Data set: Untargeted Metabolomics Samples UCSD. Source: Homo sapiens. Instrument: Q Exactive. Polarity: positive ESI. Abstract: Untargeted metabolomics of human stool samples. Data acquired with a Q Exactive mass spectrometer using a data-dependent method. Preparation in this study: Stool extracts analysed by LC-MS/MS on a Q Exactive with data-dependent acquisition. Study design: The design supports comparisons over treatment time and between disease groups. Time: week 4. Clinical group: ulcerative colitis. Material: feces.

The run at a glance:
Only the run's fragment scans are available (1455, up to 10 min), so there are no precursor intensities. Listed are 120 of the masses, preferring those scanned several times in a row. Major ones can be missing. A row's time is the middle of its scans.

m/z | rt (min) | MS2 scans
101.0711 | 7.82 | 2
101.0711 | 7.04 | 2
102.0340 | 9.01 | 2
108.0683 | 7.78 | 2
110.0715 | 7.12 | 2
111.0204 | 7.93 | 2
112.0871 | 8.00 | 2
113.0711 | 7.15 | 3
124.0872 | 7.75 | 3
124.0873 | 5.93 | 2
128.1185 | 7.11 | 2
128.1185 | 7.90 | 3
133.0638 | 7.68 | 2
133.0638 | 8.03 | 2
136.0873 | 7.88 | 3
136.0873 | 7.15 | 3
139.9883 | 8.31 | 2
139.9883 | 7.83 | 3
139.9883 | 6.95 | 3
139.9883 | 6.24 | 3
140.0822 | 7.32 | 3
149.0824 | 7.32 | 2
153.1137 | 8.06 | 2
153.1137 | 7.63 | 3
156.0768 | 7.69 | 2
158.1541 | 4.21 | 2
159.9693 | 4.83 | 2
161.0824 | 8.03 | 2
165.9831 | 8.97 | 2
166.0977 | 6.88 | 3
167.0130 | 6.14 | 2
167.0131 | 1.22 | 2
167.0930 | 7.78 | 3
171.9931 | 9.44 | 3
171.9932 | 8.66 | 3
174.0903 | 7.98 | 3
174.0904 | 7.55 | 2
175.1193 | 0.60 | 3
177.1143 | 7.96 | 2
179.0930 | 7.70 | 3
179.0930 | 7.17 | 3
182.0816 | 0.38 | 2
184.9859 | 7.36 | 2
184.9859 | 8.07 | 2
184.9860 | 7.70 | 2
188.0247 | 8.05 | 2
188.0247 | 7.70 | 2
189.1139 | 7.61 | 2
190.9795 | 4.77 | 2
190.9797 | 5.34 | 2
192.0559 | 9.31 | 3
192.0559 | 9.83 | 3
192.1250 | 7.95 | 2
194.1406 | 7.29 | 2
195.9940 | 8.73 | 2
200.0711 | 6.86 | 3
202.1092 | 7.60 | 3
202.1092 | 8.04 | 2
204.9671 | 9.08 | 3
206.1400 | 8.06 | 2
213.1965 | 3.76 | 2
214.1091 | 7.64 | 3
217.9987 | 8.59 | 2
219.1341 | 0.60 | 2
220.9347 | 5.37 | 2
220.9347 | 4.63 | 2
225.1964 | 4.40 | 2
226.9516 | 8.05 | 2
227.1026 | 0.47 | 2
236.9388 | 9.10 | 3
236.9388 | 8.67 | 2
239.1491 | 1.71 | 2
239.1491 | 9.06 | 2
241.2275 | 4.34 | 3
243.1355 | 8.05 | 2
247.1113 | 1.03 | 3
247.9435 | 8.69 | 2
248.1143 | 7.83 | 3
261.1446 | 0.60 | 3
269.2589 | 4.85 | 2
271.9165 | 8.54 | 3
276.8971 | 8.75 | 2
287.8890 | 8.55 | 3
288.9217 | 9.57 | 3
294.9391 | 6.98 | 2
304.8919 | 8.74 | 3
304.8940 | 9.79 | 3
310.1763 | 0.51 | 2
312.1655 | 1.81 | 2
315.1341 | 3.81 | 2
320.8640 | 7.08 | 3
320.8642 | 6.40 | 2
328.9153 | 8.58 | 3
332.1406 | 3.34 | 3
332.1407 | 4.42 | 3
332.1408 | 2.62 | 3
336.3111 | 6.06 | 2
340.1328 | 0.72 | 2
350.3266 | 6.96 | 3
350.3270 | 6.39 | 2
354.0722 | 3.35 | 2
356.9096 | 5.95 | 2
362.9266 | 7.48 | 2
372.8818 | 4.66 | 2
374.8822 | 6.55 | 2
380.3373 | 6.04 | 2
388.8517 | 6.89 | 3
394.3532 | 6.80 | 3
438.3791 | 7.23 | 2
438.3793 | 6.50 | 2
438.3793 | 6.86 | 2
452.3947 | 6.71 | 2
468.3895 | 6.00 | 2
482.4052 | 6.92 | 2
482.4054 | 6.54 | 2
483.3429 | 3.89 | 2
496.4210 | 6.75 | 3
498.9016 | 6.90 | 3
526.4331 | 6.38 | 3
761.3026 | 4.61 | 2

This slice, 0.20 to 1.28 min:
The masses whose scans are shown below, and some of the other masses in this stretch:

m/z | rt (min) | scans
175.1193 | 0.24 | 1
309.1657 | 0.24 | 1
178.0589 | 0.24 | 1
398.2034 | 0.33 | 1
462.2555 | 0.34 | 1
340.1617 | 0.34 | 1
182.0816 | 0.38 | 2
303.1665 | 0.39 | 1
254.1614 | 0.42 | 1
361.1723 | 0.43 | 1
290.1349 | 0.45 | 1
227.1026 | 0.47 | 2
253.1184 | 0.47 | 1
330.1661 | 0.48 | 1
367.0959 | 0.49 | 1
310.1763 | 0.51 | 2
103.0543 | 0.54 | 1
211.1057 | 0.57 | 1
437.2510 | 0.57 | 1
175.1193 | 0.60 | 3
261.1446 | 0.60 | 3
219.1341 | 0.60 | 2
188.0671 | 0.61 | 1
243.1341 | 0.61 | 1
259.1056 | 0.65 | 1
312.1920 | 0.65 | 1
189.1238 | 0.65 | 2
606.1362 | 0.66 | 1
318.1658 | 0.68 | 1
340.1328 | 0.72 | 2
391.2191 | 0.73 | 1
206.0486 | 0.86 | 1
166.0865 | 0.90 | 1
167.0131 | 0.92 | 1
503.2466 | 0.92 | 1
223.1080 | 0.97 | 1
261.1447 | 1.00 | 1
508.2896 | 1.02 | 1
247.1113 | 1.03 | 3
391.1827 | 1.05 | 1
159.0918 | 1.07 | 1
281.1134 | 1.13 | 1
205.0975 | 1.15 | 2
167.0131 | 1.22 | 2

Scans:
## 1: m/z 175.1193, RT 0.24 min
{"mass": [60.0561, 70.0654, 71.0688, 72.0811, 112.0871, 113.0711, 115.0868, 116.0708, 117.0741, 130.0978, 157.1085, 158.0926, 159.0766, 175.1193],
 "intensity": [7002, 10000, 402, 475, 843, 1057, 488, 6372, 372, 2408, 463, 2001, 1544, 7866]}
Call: Arginine, C6H14N4O2, [M+H]+, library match (level 2). SMILES N=C(N)NCCCC(N)C(=O)O

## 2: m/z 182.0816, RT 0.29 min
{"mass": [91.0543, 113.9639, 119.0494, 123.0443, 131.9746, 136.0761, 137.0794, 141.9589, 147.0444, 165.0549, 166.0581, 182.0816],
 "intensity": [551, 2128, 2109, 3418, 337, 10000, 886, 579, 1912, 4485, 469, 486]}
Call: Level 2: Tyrosine | C9H11NO3 | [M+H]+ | NC(Cc1ccc(O)cc1)C(=O)O

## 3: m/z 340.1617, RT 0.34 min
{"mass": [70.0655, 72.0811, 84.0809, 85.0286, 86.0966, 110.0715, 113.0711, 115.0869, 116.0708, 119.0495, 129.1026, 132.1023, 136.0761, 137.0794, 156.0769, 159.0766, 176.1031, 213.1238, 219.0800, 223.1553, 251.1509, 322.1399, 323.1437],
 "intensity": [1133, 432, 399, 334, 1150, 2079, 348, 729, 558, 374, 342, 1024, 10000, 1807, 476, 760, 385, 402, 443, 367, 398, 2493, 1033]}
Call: Low-mass fragments fit 136.0761 C8H10NO+, 132.1023 C6H14NO2+, 110.0715 C5H8N3+, 86.0966 C5H12N+, 70.0655 C4H8N+. Possible markers: 136.0761 (tyrosine immonium), 110.0715 (histidine immonium). Formula candidates: C14H22N5O5+, score 0.38.

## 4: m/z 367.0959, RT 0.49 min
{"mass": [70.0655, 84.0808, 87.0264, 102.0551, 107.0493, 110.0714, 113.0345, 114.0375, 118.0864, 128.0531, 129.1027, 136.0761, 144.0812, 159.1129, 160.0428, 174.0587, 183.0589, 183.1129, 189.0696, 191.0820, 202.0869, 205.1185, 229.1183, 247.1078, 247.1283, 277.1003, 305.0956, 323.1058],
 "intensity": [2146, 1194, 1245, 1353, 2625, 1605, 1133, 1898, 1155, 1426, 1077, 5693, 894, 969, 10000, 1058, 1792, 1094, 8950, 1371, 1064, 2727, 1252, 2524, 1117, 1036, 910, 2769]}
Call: Precursor loses CO2 to 323.1058. Likely formula C16H18N2O6S ([M+H]+, ion C16H19N2O6S+).

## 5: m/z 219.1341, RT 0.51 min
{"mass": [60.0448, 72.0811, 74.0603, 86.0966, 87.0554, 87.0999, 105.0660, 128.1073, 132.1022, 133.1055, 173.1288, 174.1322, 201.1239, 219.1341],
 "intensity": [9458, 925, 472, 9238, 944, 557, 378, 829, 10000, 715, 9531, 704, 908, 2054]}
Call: [M+H]+ of Serylleucine (C9H18N2O4); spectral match. CC(C)CC(NC(=O)C(N)CO)C(=O)O Alternative with the same formula: Ser-Ile (CCC(C)C(NC(=O)C(N)CO)C(=O)O). Belongs to Organic acids and derivatives > Carboxylic acids and derivatives.

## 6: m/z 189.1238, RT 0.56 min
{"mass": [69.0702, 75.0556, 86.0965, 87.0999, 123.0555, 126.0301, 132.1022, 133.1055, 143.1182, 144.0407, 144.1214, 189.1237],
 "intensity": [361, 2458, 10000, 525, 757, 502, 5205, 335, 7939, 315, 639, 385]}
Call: Likely formula C8H16N2O3 ([M+H]+, ion C8H17N2O3+). Class: Carboxylic acids and derivatives.
Possible structures for C8H16N2O3 [M+H]+ (probability): 0.15 Gly-Ile, CCC(C)C(NC(=O)CN)C(=O)O | 0.12 Gly-Leu, CC(C)CC(NC(=O)CN)C(=O)O | 0.73 other

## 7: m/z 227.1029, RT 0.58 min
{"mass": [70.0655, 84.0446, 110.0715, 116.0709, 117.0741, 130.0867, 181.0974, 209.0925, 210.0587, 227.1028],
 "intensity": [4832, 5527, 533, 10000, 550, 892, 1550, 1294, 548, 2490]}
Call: [M+H]+ of PyroGlu-Pro (C10H14N2O4); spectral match. O=C1CCC(C(=O)N2CCCC2C(=O)O)N1

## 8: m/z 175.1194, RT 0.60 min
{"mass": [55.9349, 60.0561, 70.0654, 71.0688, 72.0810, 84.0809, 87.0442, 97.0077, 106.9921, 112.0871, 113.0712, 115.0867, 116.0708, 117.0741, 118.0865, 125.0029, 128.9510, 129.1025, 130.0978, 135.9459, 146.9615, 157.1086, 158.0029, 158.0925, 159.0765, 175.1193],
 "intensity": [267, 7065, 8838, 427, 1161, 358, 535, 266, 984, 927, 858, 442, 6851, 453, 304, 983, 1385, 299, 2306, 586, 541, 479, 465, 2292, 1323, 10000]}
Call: [M+H]+ of C6H14N4O2. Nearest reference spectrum Arginine, N=C(N)NCCCC(N)C(=O)O; the fit is partial, so an isomer is as likely. Belongs to Organic acids and derivatives / Carboxylic acids and derivatives.

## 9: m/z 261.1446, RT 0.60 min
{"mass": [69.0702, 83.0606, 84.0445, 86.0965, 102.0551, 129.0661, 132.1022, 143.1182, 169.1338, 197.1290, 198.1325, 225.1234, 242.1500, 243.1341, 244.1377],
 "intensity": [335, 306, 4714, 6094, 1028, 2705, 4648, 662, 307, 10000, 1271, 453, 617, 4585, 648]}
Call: Likely formula C11H20N2O5 ([M+H]+, ion C11H21N2O5+).
Possible structures for C11H20N2O5 [M+H]+ (probability): 0.43 glutamylisoleucine, CCC(C)C(NC(=O)C(N)CCC(=O)O)C(=O)O | 0.03 Glu-Leu, CC(C)CC(NC(=O)C(N)CCC(=O)O)C(=O)O | 0.03 gamma-Glu-Ile, CCC(C)C(NC(=O)CCC(N)C(=O)O)C(=O)O | 0.51 other

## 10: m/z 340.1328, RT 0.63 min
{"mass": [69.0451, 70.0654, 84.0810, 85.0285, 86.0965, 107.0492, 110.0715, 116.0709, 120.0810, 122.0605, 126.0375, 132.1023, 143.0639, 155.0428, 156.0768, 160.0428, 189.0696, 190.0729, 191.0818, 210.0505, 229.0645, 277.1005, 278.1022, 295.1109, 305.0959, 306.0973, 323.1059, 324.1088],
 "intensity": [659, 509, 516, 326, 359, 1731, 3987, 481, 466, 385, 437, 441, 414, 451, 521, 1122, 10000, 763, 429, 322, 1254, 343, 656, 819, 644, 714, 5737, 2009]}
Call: Likely formula C15H21N3O4S ([M+H]+, ion C15H22N3O4S+).
Possible structures for C15H21N3O4S [M+H]+ (probability): 0.45 CC1(C)SC(CNC(=O)C(N)c2ccc(O)cc2)NC1C(=O)O | 0.04 CC1(C)SC(C(N)C(=O)NCc2ccc(O)cc2)NC1C(=O)O (in silico) | 0.51 other

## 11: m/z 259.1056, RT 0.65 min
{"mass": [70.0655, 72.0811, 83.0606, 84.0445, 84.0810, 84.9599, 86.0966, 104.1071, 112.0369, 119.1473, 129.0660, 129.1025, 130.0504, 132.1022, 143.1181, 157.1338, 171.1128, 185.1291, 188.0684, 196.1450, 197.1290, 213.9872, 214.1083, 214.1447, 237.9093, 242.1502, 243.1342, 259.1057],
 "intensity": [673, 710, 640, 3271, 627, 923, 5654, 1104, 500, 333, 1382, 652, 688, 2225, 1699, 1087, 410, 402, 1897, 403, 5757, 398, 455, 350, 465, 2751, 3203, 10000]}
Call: Likely formula C12H16N2O3 ([M+Na]+, ion C12H16N2NaO3+). Class: Carboxylic acids and derivatives. Another ion of the same compound would help confirm this.

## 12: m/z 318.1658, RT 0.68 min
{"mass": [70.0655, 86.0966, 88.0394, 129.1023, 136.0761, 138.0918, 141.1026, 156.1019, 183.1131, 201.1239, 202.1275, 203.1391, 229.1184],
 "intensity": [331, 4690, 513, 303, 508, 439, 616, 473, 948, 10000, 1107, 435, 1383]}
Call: Likely formula C13H23N3O6 ([M+H]+, ion C13H24N3O6+). Class: Polypeptides.
Possible structures for C13H23N3O6 [M+H]+ (probability): 0.12 Asp-Leu-Ala, CC(C)CC(NC(=O)C(N)CC(=O)O)C(=O)NC(C)C(=O)O | 0.07 Asp-Ile-Ala, CCC(C)C(NC(=O)C(N)CC(=O)O)C(=O)NC(C)C(=O)O | 0.81 other

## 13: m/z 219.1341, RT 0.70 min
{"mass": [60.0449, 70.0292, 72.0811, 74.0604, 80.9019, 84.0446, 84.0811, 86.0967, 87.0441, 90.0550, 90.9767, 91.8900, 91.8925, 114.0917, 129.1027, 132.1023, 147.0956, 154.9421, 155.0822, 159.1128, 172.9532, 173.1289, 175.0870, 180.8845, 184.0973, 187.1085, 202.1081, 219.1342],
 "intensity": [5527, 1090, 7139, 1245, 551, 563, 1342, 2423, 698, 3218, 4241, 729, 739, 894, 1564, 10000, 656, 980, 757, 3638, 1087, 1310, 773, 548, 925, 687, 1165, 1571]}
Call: Likely formula C9H18N2O4 ([M+H]+, ion C9H19N2O4+). Class: Carboxylic acids and derivatives.

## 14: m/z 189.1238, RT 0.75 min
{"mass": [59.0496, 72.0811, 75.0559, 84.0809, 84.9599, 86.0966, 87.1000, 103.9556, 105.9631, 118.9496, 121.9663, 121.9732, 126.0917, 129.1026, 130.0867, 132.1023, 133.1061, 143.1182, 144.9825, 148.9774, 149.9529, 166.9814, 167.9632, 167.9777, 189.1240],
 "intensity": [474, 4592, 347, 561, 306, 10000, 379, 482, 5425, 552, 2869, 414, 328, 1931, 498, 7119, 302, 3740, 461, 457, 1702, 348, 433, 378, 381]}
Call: Likely formula C8H16N2O3 ([M+H]+, ion C8H17N2O3+). Class: Carboxylic acids and derivatives.
Possible structures for C8H16N2O3 [M+H]+ (probability): 0.21 Gly-Leu, CC(C)CC(NC(=O)CN)C(=O)O | 0.16 Gly-Ile, CCC(C)C(NC(=O)CN)C(=O)O | 0.63 other

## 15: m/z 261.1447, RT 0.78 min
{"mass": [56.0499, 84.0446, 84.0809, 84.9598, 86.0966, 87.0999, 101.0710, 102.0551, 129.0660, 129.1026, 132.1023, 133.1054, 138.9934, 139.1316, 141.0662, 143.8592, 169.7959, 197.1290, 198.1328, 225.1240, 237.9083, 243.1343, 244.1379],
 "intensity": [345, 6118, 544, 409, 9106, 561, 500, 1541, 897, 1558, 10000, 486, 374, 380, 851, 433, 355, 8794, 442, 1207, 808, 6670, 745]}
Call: Likely formula C11H20N2O5 ([M+H]+, ion C11H21N2O5+).
Possible structures for C11H20N2O5 [M+H]+ (probability): 0.43 glutamylisoleucine, CCC(C)C(NC(=O)C(N)CCC(=O)O)C(=O)O | 0.03 Glu-Leu, CC(C)CC(NC(=O)C(N)CCC(=O)O)C(=O)O | 0.03 gamma-Glu-Ile, CCC(C)C(NC(=O)CCC(N)C(=O)O)C(=O)O | 0.51 other

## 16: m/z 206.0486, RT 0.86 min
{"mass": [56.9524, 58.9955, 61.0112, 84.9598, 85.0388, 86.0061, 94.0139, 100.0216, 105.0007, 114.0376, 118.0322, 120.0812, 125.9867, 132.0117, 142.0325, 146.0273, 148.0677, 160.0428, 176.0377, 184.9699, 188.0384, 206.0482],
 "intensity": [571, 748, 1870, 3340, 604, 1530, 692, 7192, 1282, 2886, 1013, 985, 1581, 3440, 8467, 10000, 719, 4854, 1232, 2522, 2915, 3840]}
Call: Precursor loses H2O to 188.0384, CH2O2 to 160.0428, C2H4O2 to 146.0273, CH2O2 + H2O to 142.0325. Likely formula C7H11NO4S ([M+H]+, ion C7H12NO4S+). Class: Carboxylic acids and derivatives.
Possible structures for C7H11NO4S [M+H]+ (probability): 0.09 CC(C(=O)O)C1NC(C(=O)O)CS1 (in silico) | 0.06 CC(=O)C(O)C1NC(C(=O)O)CS1 (in silico) | 0.85 other

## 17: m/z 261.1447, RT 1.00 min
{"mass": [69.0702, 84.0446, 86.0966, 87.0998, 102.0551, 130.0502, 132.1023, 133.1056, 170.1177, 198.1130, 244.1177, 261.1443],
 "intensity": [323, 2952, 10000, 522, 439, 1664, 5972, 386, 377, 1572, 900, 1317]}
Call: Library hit: gamma-Glutamylleucine; C11H20N2O5; [M+H]+; CC(C)CC(NC(=O)CCC(N)C(=O)O)C(=O)O. Stereochemistry is not determined. (Organic acids and derivatives > Carboxylic acids and derivatives)

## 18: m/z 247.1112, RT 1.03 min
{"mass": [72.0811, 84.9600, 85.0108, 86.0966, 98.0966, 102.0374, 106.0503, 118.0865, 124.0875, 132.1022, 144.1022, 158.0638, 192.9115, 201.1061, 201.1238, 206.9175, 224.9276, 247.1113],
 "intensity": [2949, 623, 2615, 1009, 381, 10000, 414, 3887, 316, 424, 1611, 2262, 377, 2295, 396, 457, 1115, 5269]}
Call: Likely formula C10H18N2O3S ([M+H]+, ion C10H19N2O3S+). Class: Carboxylic acids and derivatives.
Possible structures for C10H18N2O3S [M+H]+ (probability): 0.04 CC1NC(C(=O)NC(C(=O)O)C(C)C)CS1 (in silico) | 0.04 C=CSCC(N)C(=O)NC(C(=O)O)C(C)C (in silico) | 0.03 CC(C)C(NC(=O)C1CC(S)CN1)C(=O)O | 0.89 other

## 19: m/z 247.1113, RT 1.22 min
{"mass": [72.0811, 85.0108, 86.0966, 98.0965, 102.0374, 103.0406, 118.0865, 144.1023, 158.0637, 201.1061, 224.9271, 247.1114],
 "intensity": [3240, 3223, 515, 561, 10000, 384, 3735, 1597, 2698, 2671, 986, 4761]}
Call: Likely formula C10H18N2O3S ([M+H]+, ion C10H19N2O3S+).
Possible structures for C10H18N2O3S [M+H]+ (probability): 0.04 CC1NC(C(=O)NC(C(=O)O)C(C)C)CS1 (in silico) | 0.04 C=CSCC(N)C(=O)NC(C(=O)O)C(C)C (in silico) | 0.03 CC(C)C(NC(=O)C1CC(S)CN1)C(=O)O | 0.89 other

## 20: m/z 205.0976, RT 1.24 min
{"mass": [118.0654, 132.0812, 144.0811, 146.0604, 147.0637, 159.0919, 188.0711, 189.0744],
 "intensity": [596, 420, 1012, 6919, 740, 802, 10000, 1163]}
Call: Putatively Tryptophan (C11H12N2O2, [M+H]+): NC(Cc1c[nH]c2ccccc12)C(=O)O Ambiguous: O=C(O)CNCc1c[nH]c2ccccc12 fits too. Belongs to Organoheterocyclic compounds > Indoles and derivatives.

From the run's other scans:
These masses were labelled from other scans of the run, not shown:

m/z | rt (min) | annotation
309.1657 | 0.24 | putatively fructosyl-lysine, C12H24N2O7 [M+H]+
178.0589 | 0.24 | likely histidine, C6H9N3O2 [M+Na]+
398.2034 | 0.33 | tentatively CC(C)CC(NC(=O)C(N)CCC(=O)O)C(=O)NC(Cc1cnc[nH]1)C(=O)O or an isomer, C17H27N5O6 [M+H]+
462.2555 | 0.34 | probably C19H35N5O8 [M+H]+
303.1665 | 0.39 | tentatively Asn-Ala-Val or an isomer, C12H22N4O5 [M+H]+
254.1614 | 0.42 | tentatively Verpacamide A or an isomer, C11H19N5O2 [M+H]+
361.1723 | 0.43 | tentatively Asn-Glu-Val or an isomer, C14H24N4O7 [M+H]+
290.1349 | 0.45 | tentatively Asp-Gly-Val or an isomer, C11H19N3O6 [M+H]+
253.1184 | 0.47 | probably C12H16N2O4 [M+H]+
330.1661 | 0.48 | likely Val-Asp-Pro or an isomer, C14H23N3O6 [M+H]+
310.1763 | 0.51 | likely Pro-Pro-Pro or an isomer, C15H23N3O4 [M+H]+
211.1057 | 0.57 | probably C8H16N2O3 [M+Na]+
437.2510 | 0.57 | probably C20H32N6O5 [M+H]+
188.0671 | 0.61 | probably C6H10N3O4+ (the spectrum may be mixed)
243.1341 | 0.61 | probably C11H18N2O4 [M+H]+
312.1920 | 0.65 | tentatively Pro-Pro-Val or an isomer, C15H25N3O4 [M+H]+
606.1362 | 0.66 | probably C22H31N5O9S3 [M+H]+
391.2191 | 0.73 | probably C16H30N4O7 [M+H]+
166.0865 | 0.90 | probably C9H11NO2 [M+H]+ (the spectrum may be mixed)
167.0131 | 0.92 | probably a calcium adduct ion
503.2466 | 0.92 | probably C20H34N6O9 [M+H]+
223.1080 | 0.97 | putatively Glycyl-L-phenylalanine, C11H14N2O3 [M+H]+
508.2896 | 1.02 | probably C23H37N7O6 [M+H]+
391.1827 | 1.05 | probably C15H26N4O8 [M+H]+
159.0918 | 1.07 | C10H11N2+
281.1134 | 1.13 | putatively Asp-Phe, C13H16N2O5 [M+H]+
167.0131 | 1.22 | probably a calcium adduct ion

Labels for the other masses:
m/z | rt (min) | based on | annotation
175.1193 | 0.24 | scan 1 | putatively Arginine, C6H14N4O2 [M+H]+
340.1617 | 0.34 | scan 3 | unlabelled
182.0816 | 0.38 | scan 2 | putatively Tyrosine, C9H11NO3 [M+H]+
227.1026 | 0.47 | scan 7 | putatively PyroGlu-Pro, C10H14N2O4 [M+H]+
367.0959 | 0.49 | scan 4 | probably C16H18N2O6S [M+H]+
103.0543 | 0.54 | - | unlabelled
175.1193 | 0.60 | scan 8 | tentatively Arginine or an isomer, C6H14N4O2 [M+H]+
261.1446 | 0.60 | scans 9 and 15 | probably C11H20N2O5 [M+H]+
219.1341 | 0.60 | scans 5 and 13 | putatively Serylleucine or an isomer, C9H18N2O4 [M+H]+
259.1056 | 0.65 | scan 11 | probably C12H16N2O3 [M+Na]+
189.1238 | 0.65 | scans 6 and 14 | probably C8H16N2O3 [M+H]+
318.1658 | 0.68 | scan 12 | probably C13H23N3O6 [M+H]+
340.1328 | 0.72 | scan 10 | probably C15H21N3O4S [M+H]+
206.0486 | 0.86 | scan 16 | probably C7H11NO4S [M+H]+
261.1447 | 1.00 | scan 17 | putatively gamma-Glutamylleucine or an isomer, C11H20N2O5 [M+H]+
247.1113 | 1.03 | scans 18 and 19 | probably C10H18N2O3S [M+H]+
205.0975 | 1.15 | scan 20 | putatively Tryptophan or an isomer, C11H12N2O2 [M+H]+